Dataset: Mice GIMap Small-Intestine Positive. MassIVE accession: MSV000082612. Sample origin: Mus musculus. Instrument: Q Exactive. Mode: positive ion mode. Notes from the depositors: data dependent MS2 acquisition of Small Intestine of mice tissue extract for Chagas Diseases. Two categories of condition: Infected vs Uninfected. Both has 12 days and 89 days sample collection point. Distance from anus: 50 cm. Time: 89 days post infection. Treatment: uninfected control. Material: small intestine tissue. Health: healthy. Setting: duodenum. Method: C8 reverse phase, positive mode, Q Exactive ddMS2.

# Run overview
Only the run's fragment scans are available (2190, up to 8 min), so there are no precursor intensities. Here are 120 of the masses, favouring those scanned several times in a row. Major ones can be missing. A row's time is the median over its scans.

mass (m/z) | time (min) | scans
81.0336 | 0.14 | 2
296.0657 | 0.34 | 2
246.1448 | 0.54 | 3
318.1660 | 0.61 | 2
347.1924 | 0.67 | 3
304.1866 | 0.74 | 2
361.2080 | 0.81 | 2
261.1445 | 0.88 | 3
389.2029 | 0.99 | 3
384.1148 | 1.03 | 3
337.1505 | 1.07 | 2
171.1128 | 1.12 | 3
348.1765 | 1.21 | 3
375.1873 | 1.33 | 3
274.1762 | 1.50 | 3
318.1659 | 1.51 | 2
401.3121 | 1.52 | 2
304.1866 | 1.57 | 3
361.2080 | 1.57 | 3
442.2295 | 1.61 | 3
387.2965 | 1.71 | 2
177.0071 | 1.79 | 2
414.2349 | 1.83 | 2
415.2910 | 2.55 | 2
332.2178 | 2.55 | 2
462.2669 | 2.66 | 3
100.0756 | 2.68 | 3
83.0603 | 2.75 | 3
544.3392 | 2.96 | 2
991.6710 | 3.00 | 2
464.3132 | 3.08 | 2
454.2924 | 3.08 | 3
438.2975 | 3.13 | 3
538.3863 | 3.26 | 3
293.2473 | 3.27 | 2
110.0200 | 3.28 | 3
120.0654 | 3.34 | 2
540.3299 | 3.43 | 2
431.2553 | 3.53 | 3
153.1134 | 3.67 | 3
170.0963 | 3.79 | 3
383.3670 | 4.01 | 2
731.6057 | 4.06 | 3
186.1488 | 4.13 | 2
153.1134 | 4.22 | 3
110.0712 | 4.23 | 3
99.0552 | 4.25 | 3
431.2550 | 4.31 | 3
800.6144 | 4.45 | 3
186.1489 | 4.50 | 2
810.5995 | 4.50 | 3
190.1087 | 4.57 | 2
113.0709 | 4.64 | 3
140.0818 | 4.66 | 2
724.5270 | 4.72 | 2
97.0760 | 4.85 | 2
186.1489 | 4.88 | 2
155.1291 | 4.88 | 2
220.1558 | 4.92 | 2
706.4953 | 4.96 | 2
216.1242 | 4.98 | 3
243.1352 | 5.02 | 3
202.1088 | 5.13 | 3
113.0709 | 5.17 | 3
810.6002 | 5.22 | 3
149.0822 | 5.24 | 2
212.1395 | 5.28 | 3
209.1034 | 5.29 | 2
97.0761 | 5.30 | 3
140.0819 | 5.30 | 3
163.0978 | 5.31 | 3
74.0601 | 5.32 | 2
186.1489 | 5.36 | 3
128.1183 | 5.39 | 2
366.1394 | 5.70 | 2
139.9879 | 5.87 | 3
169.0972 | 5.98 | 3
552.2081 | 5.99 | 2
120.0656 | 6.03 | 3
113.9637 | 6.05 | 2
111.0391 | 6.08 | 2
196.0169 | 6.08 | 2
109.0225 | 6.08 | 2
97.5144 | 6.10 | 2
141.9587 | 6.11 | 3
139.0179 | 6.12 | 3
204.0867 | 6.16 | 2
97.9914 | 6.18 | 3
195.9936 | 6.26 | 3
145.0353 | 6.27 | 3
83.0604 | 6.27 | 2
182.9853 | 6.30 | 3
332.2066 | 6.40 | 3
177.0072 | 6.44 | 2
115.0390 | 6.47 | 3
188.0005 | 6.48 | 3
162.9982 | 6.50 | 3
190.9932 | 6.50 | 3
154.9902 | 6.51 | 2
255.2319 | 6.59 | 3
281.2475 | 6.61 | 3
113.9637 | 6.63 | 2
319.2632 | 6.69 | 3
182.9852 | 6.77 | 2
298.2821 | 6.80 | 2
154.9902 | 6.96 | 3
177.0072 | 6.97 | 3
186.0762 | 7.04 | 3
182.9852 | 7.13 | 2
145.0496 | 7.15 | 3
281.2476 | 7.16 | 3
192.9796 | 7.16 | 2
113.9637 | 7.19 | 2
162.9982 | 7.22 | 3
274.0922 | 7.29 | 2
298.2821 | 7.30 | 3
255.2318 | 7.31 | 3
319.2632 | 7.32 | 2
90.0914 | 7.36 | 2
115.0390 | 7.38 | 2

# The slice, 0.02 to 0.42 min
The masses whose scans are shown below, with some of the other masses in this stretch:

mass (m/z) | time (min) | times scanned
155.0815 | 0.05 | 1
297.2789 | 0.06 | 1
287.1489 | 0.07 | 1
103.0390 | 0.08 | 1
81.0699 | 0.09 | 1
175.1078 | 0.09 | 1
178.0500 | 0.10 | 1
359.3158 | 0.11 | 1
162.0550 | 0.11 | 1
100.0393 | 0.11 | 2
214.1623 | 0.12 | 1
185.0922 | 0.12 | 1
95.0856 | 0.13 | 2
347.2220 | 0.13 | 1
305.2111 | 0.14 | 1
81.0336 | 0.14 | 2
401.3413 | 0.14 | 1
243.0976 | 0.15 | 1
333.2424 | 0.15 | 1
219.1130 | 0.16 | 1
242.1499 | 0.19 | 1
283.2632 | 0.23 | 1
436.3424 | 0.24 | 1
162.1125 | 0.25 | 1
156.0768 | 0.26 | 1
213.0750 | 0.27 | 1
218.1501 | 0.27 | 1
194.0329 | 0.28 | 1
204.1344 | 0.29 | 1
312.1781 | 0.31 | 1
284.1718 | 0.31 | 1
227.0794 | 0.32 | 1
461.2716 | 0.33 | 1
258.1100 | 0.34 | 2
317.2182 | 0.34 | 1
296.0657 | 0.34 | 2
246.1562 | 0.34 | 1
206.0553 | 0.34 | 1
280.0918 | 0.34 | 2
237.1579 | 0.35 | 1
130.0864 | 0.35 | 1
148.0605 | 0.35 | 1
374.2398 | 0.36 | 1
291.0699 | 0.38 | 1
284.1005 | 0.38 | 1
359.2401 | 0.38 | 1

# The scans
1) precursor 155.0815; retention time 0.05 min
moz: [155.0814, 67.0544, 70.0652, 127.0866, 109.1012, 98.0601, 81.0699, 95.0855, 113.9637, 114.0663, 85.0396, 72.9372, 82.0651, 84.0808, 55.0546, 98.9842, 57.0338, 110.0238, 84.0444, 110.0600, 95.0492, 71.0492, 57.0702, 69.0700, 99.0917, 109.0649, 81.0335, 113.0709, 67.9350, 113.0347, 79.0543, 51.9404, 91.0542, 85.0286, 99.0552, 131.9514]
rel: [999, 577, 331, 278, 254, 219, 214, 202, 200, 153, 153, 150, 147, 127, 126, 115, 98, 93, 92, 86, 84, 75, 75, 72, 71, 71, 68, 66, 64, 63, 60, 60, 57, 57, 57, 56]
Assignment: Composition C7H11N2O2+; not identified further.
Peak formulas, by exact mass: m/z 155.0814 C7H11N2O2+ precursor; m/z 127.0866 C6H11N2O+ (CO lost); m/z 113.0709 C5H9N2O+ (C2H2O lost); m/z 113.0347 C4H5N2O2+ (C3H6 lost); m/z 110.0600 C6H8NO+ (CH3NO lost); m/z 110.0238 C5H4NO2+ (C2H7N lost); m/z 99.0917 C5H11N2+ (C2O2 lost); m/z 99.0552 C4H7N2O+ (C3H4O lost); m/z 98.0601 C5H8NO+ (C2H3NO lost); m/z 95.0492 C6H7O+ (CH4N2O lost); m/z 85.0396 C3H5N2O+ (C4H6O lost); m/z 85.0286 C4H5O2+ (C3H6N2 lost); m/z 84.0808 C5H10N+ (C2HNO2 lost); m/z 84.0444 C4H6NO+ (C3H5NO lost); m/z 82.0651 C5H8N+ (C2H3NO2 lost); m/z 81.0699 C6H9+ (CH2N2O2 lost); m/z 81.0335 C5H5O+ (C2H6N2O lost); m/z 79.0543 C6H7+ (CH4N2O2 lost); m/z 71.0492 C4H7O+ (C3H4N2O lost); m/z 70.0652 C4H8N+ (C3H3NO2 lost); m/z 69.0700 C5H9+ (C2H2N2O2 lost); m/z 67.0544 C5H7+ (C2H4N2O2 lost); m/z 57.0702 C4H9+ (C3H2N2O2 lost); m/z 57.0338 C3H5O+ (C4H6N2O lost); m/z 55.0546 C4H7+

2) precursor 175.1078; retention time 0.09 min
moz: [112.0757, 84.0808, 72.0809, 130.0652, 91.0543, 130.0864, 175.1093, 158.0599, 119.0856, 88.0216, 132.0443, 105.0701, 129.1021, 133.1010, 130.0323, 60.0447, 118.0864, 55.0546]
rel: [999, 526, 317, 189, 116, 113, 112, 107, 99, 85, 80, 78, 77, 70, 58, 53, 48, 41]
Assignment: Composition C7H15N2O3+; not identified further.
Peak formulas, by exact mass: m/z 175.1093 C7H15N2O3+ precursor; m/z 130.0864 C6H12NO2+ (CH3NO lost); m/z 129.1021 C6H13N2O+ (CH2O2 lost); m/z 118.0864 C5H12NO2+ (C2H3NO lost); m/z 112.0757 C6H10NO+ (CH5NO2 lost); m/z 84.0808 C5H10N+ (C2H5NO3 lost); m/z 72.0809 C4H10N+; m/z 60.0447 C2H6NO+; m/z 55.0546 C4H7+

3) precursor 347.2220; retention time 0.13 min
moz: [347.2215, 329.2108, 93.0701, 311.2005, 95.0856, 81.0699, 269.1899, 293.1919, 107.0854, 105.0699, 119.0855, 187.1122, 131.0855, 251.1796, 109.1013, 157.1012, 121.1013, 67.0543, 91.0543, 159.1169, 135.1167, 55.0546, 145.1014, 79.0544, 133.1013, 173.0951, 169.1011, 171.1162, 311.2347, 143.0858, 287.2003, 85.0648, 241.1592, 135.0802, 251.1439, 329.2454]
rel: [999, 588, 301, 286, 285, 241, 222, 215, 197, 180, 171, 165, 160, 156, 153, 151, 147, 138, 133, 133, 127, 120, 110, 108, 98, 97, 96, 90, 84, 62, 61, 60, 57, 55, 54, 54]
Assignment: Composition C21H31O4+; not identified further.
Structure candidates for C21H30O4 [M+H]+, most likely first: 8% CC(=O)C1CCC2C3=CC(=O)C4CC(O)CCC4(C)C3C(O)CC12C; 7% CC(=O)C1CCC2C3C(=O)C=C4CC(O)CCC4(C)C3C(O)CC12C; 4% CC(=O)C1CCC2C3=CC(=O)C4CC(O)C(O)CC4(C)C3CCC12C; 4% CC(=O)C1(O)CCC2C3C(=O)C=C4CC(O)CCC4(C)C3CCC21C; 77% none of these
Peak formulas, by exact mass: m/z 347.2215 C21H31O4+ precursor; m/z 329.2108 C21H29O3+ (H2O lost); m/z 311.2005 C21H27O2+ (2 H2O lost); m/z 287.2003 C19H27O2+ (C2H4O2 lost); m/z 269.1899 C19H25O+ (C2H6O3 lost); m/z 251.1796 C19H23+; m/z 251.1439 C18H19O+; m/z 241.1592 C17H21O+; m/z 187.1122 C13H15O+; m/z 171.1162 C13H15+; m/z 169.1011 C13H13+; m/z 159.1169 C12H15+; m/z 157.1012 C12H13+; m/z 145.1014 C11H13+; m/z 143.0858 C11H11+; m/z 135.1167 C10H15+; m/z 135.0802 C9H11O+; m/z 133.1013 C10H13+; m/z 131.0855 C10H11+; m/z 121.1013 C9H13+; m/z 119.0855 C9H11+; m/z 109.1013 C8H13+; m/z 107.0854 C8H11+; m/z 105.0699 C8H9+; m/z 95.0856 C7H11+; m/z 93.0701 C7H9+; m/z 91.0543 C7H7+; m/z 85.0648 C5H9O+; m/z 81.0699 C6H9+; m/z 79.0544 C6H7+; m/z 67.0543 C5H7+; m/z 55.0546 C4H7+

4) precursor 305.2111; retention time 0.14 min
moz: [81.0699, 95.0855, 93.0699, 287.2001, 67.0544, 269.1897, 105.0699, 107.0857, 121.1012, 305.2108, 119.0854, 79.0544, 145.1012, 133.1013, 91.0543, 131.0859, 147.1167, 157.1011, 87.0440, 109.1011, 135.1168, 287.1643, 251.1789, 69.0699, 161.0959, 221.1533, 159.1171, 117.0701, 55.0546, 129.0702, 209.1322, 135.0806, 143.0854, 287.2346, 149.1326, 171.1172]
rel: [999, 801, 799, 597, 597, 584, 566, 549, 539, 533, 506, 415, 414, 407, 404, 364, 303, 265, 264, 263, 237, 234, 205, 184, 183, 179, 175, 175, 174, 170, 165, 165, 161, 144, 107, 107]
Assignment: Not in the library, but it fragments like 2-Androstenone (CC12CCC3C(CCC4CC=CCC43C)C1CCC2=O) offset by +31.9898 = +O2. Ion C19H29O3+, neutral C19H28O3. Probably two more oxygens; the site is not known. The scaffold is a hypothesis.
Peak formulas, by exact mass: m/z 305.2108 C19H29O3+ precursor; m/z 287.2001 C19H27O2+ (H2O lost); m/z 221.1533 C14H21O2+ (C5H8O lost); m/z 171.1172 C13H15+; m/z 159.1171 C12H15+; m/z 157.1011 C12H13+; m/z 149.1326 C11H17+; m/z 147.1167 C11H15+; m/z 145.1012 C11H13+; m/z 143.0854 C11H11+; m/z 135.1168 C10H15+; m/z 133.1013 C10H13+; m/z 131.0859 C10H11+; m/z 129.0702 C10H9+; m/z 121.1012 C9H13+; m/z 119.0854 C9H11+; m/z 117.0701 C9H9+; m/z 109.1011 C8H13+; m/z 107.0857 C8H11+; m/z 105.0699 C8H9+; m/z 95.0855 C7H11+; m/z 93.0699 C7H9+; m/z 91.0543 C7H7+; m/z 87.0440 C4H7O2+; m/z 81.0699 C6H9+; m/z 79.0544 C6H7+; m/z 69.0699 C5H9+; m/z 67.0544 C5H7+; m/z 55.0546 C4H7+

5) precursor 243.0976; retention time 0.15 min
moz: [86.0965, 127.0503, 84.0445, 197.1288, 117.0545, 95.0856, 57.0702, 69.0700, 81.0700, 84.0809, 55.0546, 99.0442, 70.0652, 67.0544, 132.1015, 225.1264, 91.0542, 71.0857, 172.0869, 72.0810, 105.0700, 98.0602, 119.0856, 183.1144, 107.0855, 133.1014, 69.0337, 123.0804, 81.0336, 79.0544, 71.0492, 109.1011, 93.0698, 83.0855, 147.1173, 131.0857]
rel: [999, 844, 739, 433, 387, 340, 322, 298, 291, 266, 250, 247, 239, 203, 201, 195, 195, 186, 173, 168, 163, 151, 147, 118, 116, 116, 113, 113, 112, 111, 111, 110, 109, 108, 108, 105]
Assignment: [M+H]+ of C10H14N2O5; a weak lead is Thymidine, Cc1cn(C2CC(O)C(CO)O2)c(=O)[nH]c1=O or something close to it.
Structure candidates for C10H14N2O5 [M+H]+, most likely first: 33% Thymidine, Cc1cn(C2CC(O)C(CO)O2)c(=O)[nH]c1=O; 6% CC=C1C(=O)NC(=O)N1C1CC(O)C(CO)O1; 5% CC(=O)C1=NC(=O)N(C2CC(O)C(CO)O2)C1; 56% none of these
Peak formulas, by exact mass: m/z 127.0503 C5H7N2O2+; m/z 123.0804 C8H11O+; m/z 119.0856 C9H11+; m/z 117.0545 C5H9O3+; m/z 109.1011 C8H13+; m/z 107.0855 C8H11+; m/z 105.0700 C8H9+; m/z 99.0442 C5H7O2+; m/z 98.0602 C5H8NO+; m/z 95.0856 C7H11+; m/z 93.0698 C7H9+; m/z 91.0542 C7H7+; m/z 86.0965 C5H12N+; m/z 84.0809 C5H10N+; m/z 84.0445 C4H6NO+; m/z 83.0855 C6H11+; m/z 81.0700 C6H9+; m/z 81.0336 C5H5O+; m/z 79.0544 C6H7+; m/z 72.0810 C4H10N+; m/z 71.0857 C5H11+; m/z 71.0492 C4H7O+; m/z 70.0652 C4H8N+; m/z 69.0700 C5H9+; m/z 69.0337 C4H5O+; m/z 67.0544 C5H7+; m/z 57.0702 C4H9+; m/z 55.0546 C4H7+

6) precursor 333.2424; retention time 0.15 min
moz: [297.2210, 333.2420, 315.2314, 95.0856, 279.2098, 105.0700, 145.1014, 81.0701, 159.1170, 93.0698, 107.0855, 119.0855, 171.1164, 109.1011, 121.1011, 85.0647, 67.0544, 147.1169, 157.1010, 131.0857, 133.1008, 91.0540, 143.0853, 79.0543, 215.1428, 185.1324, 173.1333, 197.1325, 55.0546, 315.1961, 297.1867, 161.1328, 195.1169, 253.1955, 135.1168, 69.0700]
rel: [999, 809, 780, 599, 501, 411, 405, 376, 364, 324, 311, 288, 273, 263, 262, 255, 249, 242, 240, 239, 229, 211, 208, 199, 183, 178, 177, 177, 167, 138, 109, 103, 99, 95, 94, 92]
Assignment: C21H32O3, seen as [M+H]+. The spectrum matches Alfaxalone, CC(=O)C1CCC2C3CCC4CC(O)CCC4(C)C3C(=O)CC12C (MSI level 2).
Peak formulas, by exact mass: m/z 333.2420 C21H33O3+ precursor; m/z 315.2314 C21H31O2+ (H2O lost); m/z 297.2210 C21H29O+ (2 H2O lost); m/z 279.2098 C21H27+ (3 H2O lost); m/z 215.1428 C15H19O+; m/z 185.1324 C14H17+; m/z 173.1333 C13H17+; m/z 171.1164 C13H15+; m/z 159.1170 C12H15+; m/z 157.1010 C12H13+; m/z 147.1169 C11H15+; m/z 145.1014 C11H13+; m/z 143.0853 C11H11+; m/z 135.1168 C10H15+; m/z 133.1008 C10H13+; m/z 131.0857 C10H11+; m/z 121.1011 C9H13+; m/z 119.0855 C9H11+; m/z 109.1011 C8H13+; m/z 107.0855 C8H11+; m/z 105.0700 C8H9+; m/z 95.0856 C7H11+; m/z 93.0698 C7H9+; m/z 91.0540 C7H7+; m/z 85.0647 C5H9O+; m/z 81.0701 C6H9+; m/z 79.0543 C6H7+; m/z 69.0700 C5H9+; m/z 67.0544 C5H7+; m/z 55.0546 C4H7+

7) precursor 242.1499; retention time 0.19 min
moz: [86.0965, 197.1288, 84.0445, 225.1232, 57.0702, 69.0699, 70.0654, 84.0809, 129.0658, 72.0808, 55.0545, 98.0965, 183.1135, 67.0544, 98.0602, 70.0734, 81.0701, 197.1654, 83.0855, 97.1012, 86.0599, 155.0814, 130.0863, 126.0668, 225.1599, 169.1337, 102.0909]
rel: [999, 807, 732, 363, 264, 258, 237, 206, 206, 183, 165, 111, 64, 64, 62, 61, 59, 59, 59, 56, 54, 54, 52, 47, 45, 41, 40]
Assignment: Ion C11H20N3O3+, likely [M+H]+ of C11H19N3O3; structure open. Likely class: Carboxylic acids and derivatives.
Structure candidates for C11H19N3O3 [M+H]+, most likely first: 45% CC(C)CC1NC(=O)C(CCC(N)=O)NC1=O; 7% 3-(5-butan-2-yl-3,6-dioxopiperazin-2-yl)propanamide, CCC(C)C1NC(=O)C(CCC(N)=O)NC1=O (in silico); 48% none of these
Peak formulas, by exact mass: m/z 225.1232 C11H17N2O3+ (NH3 lost); m/z 197.1288 C10H17N2O2+ (CH3NO lost); m/z 183.1135 C9H15N2O2+ (C2H5NO lost); m/z 169.1337 C9H17N2O+ (C2H3NO2 lost); m/z 155.0814 C7H11N2O2+ (C4H9NO lost); m/z 130.0863 C6H12NO2+; m/z 129.0658 C5H9N2O2+; m/z 126.0668 C5H8N3O+; m/z 102.0909 C5H12NO+; m/z 98.0965 C6H12N+; m/z 98.0602 C5H8NO+; m/z 97.1012 C7H13+; m/z 86.0965 C5H12N+; m/z 86.0599 C4H8NO+; m/z 84.0809 C5H10N+; m/z 84.0445 C4H6NO+; m/z 83.0855 C6H11+; m/z 81.0701 C6H9+; m/z 72.0808 C4H10N+; m/z 70.0654 C4H8N+; m/z 69.0699 C5H9+; m/z 67.0544 C5H7+; m/z 57.0702 C4H9+; m/z 55.0545 C4H7+

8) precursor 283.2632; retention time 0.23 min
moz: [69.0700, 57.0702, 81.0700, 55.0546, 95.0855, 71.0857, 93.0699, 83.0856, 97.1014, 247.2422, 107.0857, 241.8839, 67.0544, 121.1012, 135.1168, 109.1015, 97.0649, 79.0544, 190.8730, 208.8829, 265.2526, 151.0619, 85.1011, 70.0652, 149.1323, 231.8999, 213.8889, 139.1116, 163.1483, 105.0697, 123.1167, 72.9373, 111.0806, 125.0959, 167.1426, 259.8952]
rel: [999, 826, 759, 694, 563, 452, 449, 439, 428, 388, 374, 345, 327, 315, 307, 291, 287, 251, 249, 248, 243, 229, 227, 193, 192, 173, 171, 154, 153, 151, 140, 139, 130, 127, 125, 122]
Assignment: Precursor loses H2O to 265.2526, 2 H2O to 247.2422. Small ions: 139.1116 C9H15O+, 125.0959 C8H13O+, 123.1167 C9H15+, 111.0806 C7H11O+, 109.1015 C8H13+, 97.1014 C7H13+, 97.0649 C6H9O+, 95.0855 C7H11+, 85.1011 C6H13+, 83.0856 C6H11+, 81.0700 C6H9+, 79.0544 C6H7+, 71.0857 C5H11+, 70.0652 C4H8N+, 69.0700 C5H9+, 67.0544 C5H7+, 57.0702 C4H9+, 55.0546 C4H7+. Possible markers: 70.0652 (proline immonium).

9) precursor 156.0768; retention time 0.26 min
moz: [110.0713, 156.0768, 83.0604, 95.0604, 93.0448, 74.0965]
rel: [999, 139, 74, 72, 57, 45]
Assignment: [M+H]+, C6H9N3O2, NC(Cc1cnc[nH]1)C(=O)O, histidine [level 2].
Peak formulas, by exact mass: m/z 156.0768 C6H10N3O2+ precursor; m/z 110.0713 C5H8N3+ histidine immonium; m/z 95.0604 C5H7N2+ (CH3NO2 lost); m/z 93.0448 C5H5N2+ (CH5NO2 lost); m/z 83.0604 C4H7N2+ from *Cc1cnc[nH]1

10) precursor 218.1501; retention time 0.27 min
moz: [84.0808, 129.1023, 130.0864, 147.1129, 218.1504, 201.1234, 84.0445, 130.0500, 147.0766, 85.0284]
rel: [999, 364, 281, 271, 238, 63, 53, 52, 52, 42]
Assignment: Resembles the [M+H]+ spectrum of H-Lys-Leu-OH (CC(C)CC(NC(=O)C(N)CCCCN)C(=O)O, m/z 260.1969); the precursor differs by -C3H6. Likely C9H19N3O3, observed as [M+H]+. The formula is firmer than the structure.
Peak formulas, by exact mass: m/z 218.1504 C9H20N3O3+ precursor; m/z 201.1234 C9H17N2O3+ (NH3 lost); m/z 147.1129 C6H15N2O2+ (C3H5NO lost); m/z 147.0766 C5H11N2O3+ (C4H9N lost); m/z 130.0864 C6H12NO2+ (C3H8N2O lost); m/z 130.0500 C5H8NO3+ (C4H12N2 lost); m/z 129.1023 C6H13N2O+ (C3H7NO2 lost); m/z 84.0808 C5H10N+; m/z 84.0445 C4H6NO+

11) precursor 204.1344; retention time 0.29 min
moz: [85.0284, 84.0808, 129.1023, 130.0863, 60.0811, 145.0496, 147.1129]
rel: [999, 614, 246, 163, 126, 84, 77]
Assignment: [M+H]+ of C8H17N3O3; a weak lead is GK dipeptide, NCCCCC(NC(=O)CN)C(=O)O or something close to it.
Peak formulas, by exact mass: m/z 147.1129 C6H15N2O2+ (C2H3NO lost); m/z 130.0863 C6H12NO2+ (C2H6N2O lost); m/z 129.1023 C6H13N2O+ (C2H5NO2 lost); m/z 85.0284 C4H5O2+; m/z 84.0808 C5H10N+; m/z 60.0811 C3H10N+

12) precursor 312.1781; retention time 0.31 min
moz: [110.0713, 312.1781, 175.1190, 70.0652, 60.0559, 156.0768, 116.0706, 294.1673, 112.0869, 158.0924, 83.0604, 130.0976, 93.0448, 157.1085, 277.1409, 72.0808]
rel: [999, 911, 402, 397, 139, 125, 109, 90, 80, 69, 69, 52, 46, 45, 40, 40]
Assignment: [M+H]+ of C12H21N7O3; a weak lead is arginylhistidine, N=C(N)NCCCC(N)C(=O)NC(Cc1cnc[nH]1)C(=O)O or something close to it.
Structure candidates for C12H21N7O3 [M+H]+, most likely first: 32% arginylhistidine, N=C(N)NCCCC(N)C(=O)NC(Cc1cnc[nH]1)C(=O)O; 5% histidylarginine, NC(N)=NCCCC(NC(=O)C(N)Cc1cnc[nH]1)C(=O)O; 63% none of these
Peak formulas, by exact mass: m/z 312.1781 C12H22N7O3+ precursor; m/z 294.1673 C12H20N7O2+ (H2O lost); m/z 277.1409 C12H17N6O2+ (H2O + NH3 lost); m/z 175.1190 C6H15N4O2+; m/z 158.0924 C6H12N3O2+; m/z 157.1085 C6H13N4O+; m/z 156.0768 C6H10N3O2+; m/z 130.0976 C5H12N3O+; m/z 116.0706 C5H10NO2+; m/z 112.0869 C5H10N3+; m/z 110.0713 C5H8N3+; m/z 93.0448 C5H5N2+; m/z 83.0604 C4H7N2+; m/z 72.0808 C4H10N+; m/z 70.0652 C4H8N+

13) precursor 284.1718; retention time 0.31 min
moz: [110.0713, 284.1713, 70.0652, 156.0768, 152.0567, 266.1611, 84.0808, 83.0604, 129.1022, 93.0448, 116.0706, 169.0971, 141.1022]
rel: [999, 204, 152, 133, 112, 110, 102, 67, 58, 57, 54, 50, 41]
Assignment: Level 3: related to the [M+H]+ ion of histidyl-dl-valine, CC(C)C(NC(=O)C(N)Cc1c[nH]cn1)C(=O)O, with +CH3N (+29.0265 Da). Formula C12H21N5O3, [M+H]+. The formula is firmer than the structure.
Peak formulas, by exact mass: m/z 284.1713 C12H22N5O3+ precursor; m/z 266.1611 C12H20N5O2+ (H2O lost); m/z 169.0971 C8H13N2O2+; m/z 156.0768 C6H10N3O2+; m/z 129.1022 C6H13N2O+; m/z 116.0706 C5H10NO2+; m/z 110.0713 C5H8N3+; m/z 93.0448 C5H5N2+; m/z 84.0808 C5H10N+; m/z 83.0604 C4H7N2+; m/z 70.0652 C4H8N+

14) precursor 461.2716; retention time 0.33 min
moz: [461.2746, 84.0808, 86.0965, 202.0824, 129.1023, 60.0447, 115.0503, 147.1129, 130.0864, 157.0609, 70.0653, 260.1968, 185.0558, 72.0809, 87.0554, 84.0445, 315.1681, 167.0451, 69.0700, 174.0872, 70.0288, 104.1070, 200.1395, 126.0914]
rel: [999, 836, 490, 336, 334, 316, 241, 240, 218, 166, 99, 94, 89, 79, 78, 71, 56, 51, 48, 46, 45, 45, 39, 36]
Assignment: Ion C19H37N6O7+, likely [M+H]+ of C19H36N6O7; structure open. Likely class: Polypeptides.
Peak formulas, by exact mass: m/z 461.2746 C19H37N6O7+ precursor; m/z 260.1968 C12H26N3O3+; m/z 202.0824 C7H12N3O4+; m/z 200.1395 C9H18N3O2+; m/z 185.0558 C7H9N2O4+; m/z 174.0872 C6H12N3O3+; m/z 167.0451 C7H7N2O3+; m/z 157.0609 C6H9N2O3+; m/z 147.1129 C6H15N2O2+; m/z 130.0864 C6H12NO2+; m/z 129.1023 C6H13N2O+; m/z 126.0914 C7H12NO+; m/z 115.0503 C4H7N2O2+; m/z 104.1070 C5H14NO+; m/z 87.0554 C3H7N2O+; m/z 86.0965 C5H12N+; m/z 84.0808 C5H10N+; m/z 84.0445 C4H6NO+; m/z 72.0809 C4H10N+; m/z 70.0653 C4H8N+; m/z 70.0288 C3H4NO+; m/z 69.0700 C5H9+; m/z 60.0447 C2H6NO+

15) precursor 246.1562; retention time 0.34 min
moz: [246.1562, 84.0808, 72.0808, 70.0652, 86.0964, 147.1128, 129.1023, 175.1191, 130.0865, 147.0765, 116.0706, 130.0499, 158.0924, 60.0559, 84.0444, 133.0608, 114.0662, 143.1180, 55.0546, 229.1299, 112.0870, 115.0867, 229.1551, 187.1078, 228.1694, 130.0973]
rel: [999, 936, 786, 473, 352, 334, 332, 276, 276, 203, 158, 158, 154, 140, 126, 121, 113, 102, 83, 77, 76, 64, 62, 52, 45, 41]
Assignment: Ion C9H20N5O3+, likely [M+H]+ of C9H19N5O3; structure open.
Structure candidates for C9H19N5O3 [M+H]+, most likely first: 15% alanylarginine, CC(N)C(=O)NC(CCCN=C(N)N)C(=O)O; 4% Arginylalanine, CC(NC(=O)C(N)CCCNC(=N)N)C(=O)O; 81% none of these
Peak formulas, by exact mass: m/z 246.1562 C9H20N5O3+ precursor; m/z 229.1299 C9H17N4O3+ (NH3 lost); m/z 187.1078 C8H15N2O3+ (CH5N3 lost); m/z 175.1191 C6H15N4O2+ (C3H5NO lost); m/z 158.0924 C6H12N3O2+ (C3H8N2O lost); m/z 147.1128 C6H15N2O2+ (C3H5N3O lost); m/z 147.0765 C5H11N2O3+ (C4H9N3 lost); m/z 143.1180 C7H15N2O+; m/z 133.0608 C4H9N2O3+; m/z 130.0973 C5H12N3O+; m/z 130.0865 C6H12NO2+; m/z 130.0499 C5H8NO3+; m/z 129.1023 C6H13N2O+; m/z 116.0706 C5H10NO2+; m/z 115.0867 C5H11N2O+; m/z 114.0662 C4H8N3O+; m/z 112.0870 C5H10N3+; m/z 86.0964 C5H12N+; m/z 84.0808 C5H10N+; m/z 84.0444 C4H6NO+; m/z 72.0808 C4H10N+; m/z 70.0652 C4H8N+; m/z 55.0546 C4H7+

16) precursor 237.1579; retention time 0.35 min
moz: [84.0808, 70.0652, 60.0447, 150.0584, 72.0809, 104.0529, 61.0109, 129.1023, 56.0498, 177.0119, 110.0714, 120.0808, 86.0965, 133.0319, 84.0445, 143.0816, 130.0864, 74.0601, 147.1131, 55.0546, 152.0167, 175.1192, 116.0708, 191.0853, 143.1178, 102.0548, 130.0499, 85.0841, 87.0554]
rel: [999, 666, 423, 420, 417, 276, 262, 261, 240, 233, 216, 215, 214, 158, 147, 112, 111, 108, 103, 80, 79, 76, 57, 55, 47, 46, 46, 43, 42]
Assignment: Small ions: 147.1131 C6H15N2O2+, 143.0816 C6H11N2O2+, 130.0864 C6H12NO2+, 129.1023 C6H13N2O+, 120.0808 C8H10N+, 116.0708 C5H10NO2+, 86.0965 C5H12N+, 84.0808 C5H10N+, 84.0445 C4H6NO+, 74.0601 C3H8NO+, 72.0809 C4H10N+, 70.0652 C4H8N+, 60.0447 C2H6NO+, 56.0498 C3H6N+, 55.0546 C4H7+. Possible markers: 120.0808 (phenylalanine immonium), 86.0965 (leucine or isoleucine immonium), 84.0808 (lysine or pipecolate immonium).

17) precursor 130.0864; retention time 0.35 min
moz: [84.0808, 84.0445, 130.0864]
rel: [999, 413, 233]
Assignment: Composition C6H12NO2+; not identified further. Likely class: Carboxylic acids and derivatives. Possibly formed in the source.
Peak formulas, by exact mass: m/z 130.0864 C6H12NO2+ precursor; m/z 84.0808 C5H10N+ (CH2O2 lost); m/z 84.0445 C4H6NO+ (C2H6O lost)

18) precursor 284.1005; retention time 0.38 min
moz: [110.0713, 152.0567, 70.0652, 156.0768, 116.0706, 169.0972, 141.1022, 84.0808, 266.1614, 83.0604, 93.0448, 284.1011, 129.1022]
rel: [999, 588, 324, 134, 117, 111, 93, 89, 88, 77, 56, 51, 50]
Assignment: Ion C10H19KN3O4+, likely [M+K]+ of C10H19N3O4; structure open. This ion alone may not settle the call.
Peak formulas, by exact mass: m/z 284.1011 C10H19KN3O4+ precursor; m/z 169.0972 C8H13N2O2+; m/z 156.0768 C6H10N3O2+; m/z 141.1022 C7H13N2O+; m/z 129.1022 C6H13N2O+; m/z 116.0706 C5H10NO2+; m/z 110.0713 C5H8N3+; m/z 93.0448 C5H5N2+; m/z 84.0808 C5H10N+; m/z 83.0604 C4H7N2+; m/z 70.0652 C4H8N+

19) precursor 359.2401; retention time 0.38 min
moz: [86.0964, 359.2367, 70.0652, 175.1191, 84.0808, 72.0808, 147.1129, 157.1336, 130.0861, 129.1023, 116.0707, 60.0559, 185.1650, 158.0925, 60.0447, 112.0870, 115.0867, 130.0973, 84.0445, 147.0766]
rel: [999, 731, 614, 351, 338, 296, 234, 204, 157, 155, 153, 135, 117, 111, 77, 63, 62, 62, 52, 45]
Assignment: Level 3: related to the [M+H]+ ion of leucylisoleucylarginine, CCC(C)C(NC(=O)C(N)CC(C)C)C(=O)NC(CCCN=C(N)N)C(=O)O, with -C3H6 (-42.0470 Da). So [M+H]+ of C15H30N6O4. The formula is firmer than the structure.
Peak formulas, by exact mass: m/z 359.2367 C15H31N6O4+ precursor; m/z 175.1191 C6H15N4O2+; m/z 158.0925 C6H12N3O2+; m/z 157.1336 C8H17N2O+; m/z 147.1129 C6H15N2O2+; m/z 130.0973 C5H12N3O+; m/z 130.0861 C6H12NO2+; m/z 129.1023 C6H13N2O+; m/z 116.0707 C5H10NO2+; m/z 115.0867 C5H11N2O+; m/z 112.0870 C5H10N3+; m/z 86.0964 C5H12N+; m/z 84.0808 C5H10N+; m/z 84.0445 C4H6NO+; m/z 72.0808 C4H10N+; m/z 70.0652 C4H8N+

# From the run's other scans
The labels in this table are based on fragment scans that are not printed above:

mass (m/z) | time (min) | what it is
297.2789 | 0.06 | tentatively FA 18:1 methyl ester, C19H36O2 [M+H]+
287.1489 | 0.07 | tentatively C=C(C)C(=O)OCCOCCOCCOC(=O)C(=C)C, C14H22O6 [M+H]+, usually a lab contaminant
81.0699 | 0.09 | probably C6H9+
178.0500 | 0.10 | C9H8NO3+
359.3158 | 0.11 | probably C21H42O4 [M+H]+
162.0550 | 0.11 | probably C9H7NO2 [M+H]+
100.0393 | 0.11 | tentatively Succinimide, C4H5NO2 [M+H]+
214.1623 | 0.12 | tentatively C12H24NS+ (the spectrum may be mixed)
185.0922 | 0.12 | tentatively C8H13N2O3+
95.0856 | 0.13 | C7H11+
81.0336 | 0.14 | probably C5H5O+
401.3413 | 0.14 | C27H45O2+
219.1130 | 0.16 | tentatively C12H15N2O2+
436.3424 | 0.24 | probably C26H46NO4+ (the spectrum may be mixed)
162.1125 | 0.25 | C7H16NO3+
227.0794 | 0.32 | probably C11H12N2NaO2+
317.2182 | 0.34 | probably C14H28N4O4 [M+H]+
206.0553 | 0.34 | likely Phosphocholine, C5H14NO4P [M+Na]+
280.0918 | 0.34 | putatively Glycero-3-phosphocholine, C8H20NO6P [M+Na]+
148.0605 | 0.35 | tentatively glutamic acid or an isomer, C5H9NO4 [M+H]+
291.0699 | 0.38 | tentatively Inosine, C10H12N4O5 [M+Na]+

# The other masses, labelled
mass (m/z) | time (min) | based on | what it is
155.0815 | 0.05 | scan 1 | C7H11N2O2+
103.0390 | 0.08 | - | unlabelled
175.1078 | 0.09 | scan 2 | C7H15N2O3+
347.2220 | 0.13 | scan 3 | C21H31O4+
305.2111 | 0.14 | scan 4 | C19H29O3+
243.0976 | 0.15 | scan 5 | tentatively Thymidine or an isomer, C10H14N2O5 [M+H]+
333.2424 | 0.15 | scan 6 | putatively Alfaxalone, C21H32O3 [M+H]+
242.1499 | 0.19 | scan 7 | probably C11H19N3O3 [M+H]+
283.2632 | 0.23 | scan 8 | unlabelled
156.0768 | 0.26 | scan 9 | putatively histidine, C6H9N3O2 [M+H]+
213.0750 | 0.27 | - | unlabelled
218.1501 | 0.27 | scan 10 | probably C9H19N3O3 [M+H]+
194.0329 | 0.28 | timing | probably [M+K]+ of the molecule that gives 156.0768 (putatively histidine)
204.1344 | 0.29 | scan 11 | tentatively GK dipeptide or an isomer, C8H17N3O3 [M+H]+
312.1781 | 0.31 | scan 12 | tentatively arginylhistidine or an isomer, C12H21N7O3 [M+H]+
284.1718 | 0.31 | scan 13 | probably C12H21N5O3 [M+H]+
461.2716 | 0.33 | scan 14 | probably C19H36N6O7 [M+H]+
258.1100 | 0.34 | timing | probably [M+H]+ of the molecule that gives 280.0918 (putatively Glycero-3-phosphocholine)
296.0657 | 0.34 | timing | probably [M+K]+ of the molecule that gives 280.0918 (putatively Glycero-3-phosphocholine)
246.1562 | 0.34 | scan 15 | probably C9H19N5O3 [M+H]+
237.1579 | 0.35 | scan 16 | unlabelled
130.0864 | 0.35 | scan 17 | C6H12NO2+
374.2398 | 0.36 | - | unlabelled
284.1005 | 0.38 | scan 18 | probably C10H19N3O4 [M+K]+
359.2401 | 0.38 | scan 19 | probably C15H30N6O4 [M+H]+

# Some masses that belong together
- At 0.26 min, 2 masses probably come from one molecule, putatively histidine (C6H9N3O2): 156.0768 [M+H]+ and 194.0329 [M+K]+.
- At 0.34 min, 3 masses probably come from one molecule, putatively Glycero-3-phosphocholine (C8H20NO6P): 280.0918 [M+Na]+, 258.1100 [M+H]+ and 296.0657 [M+K]+.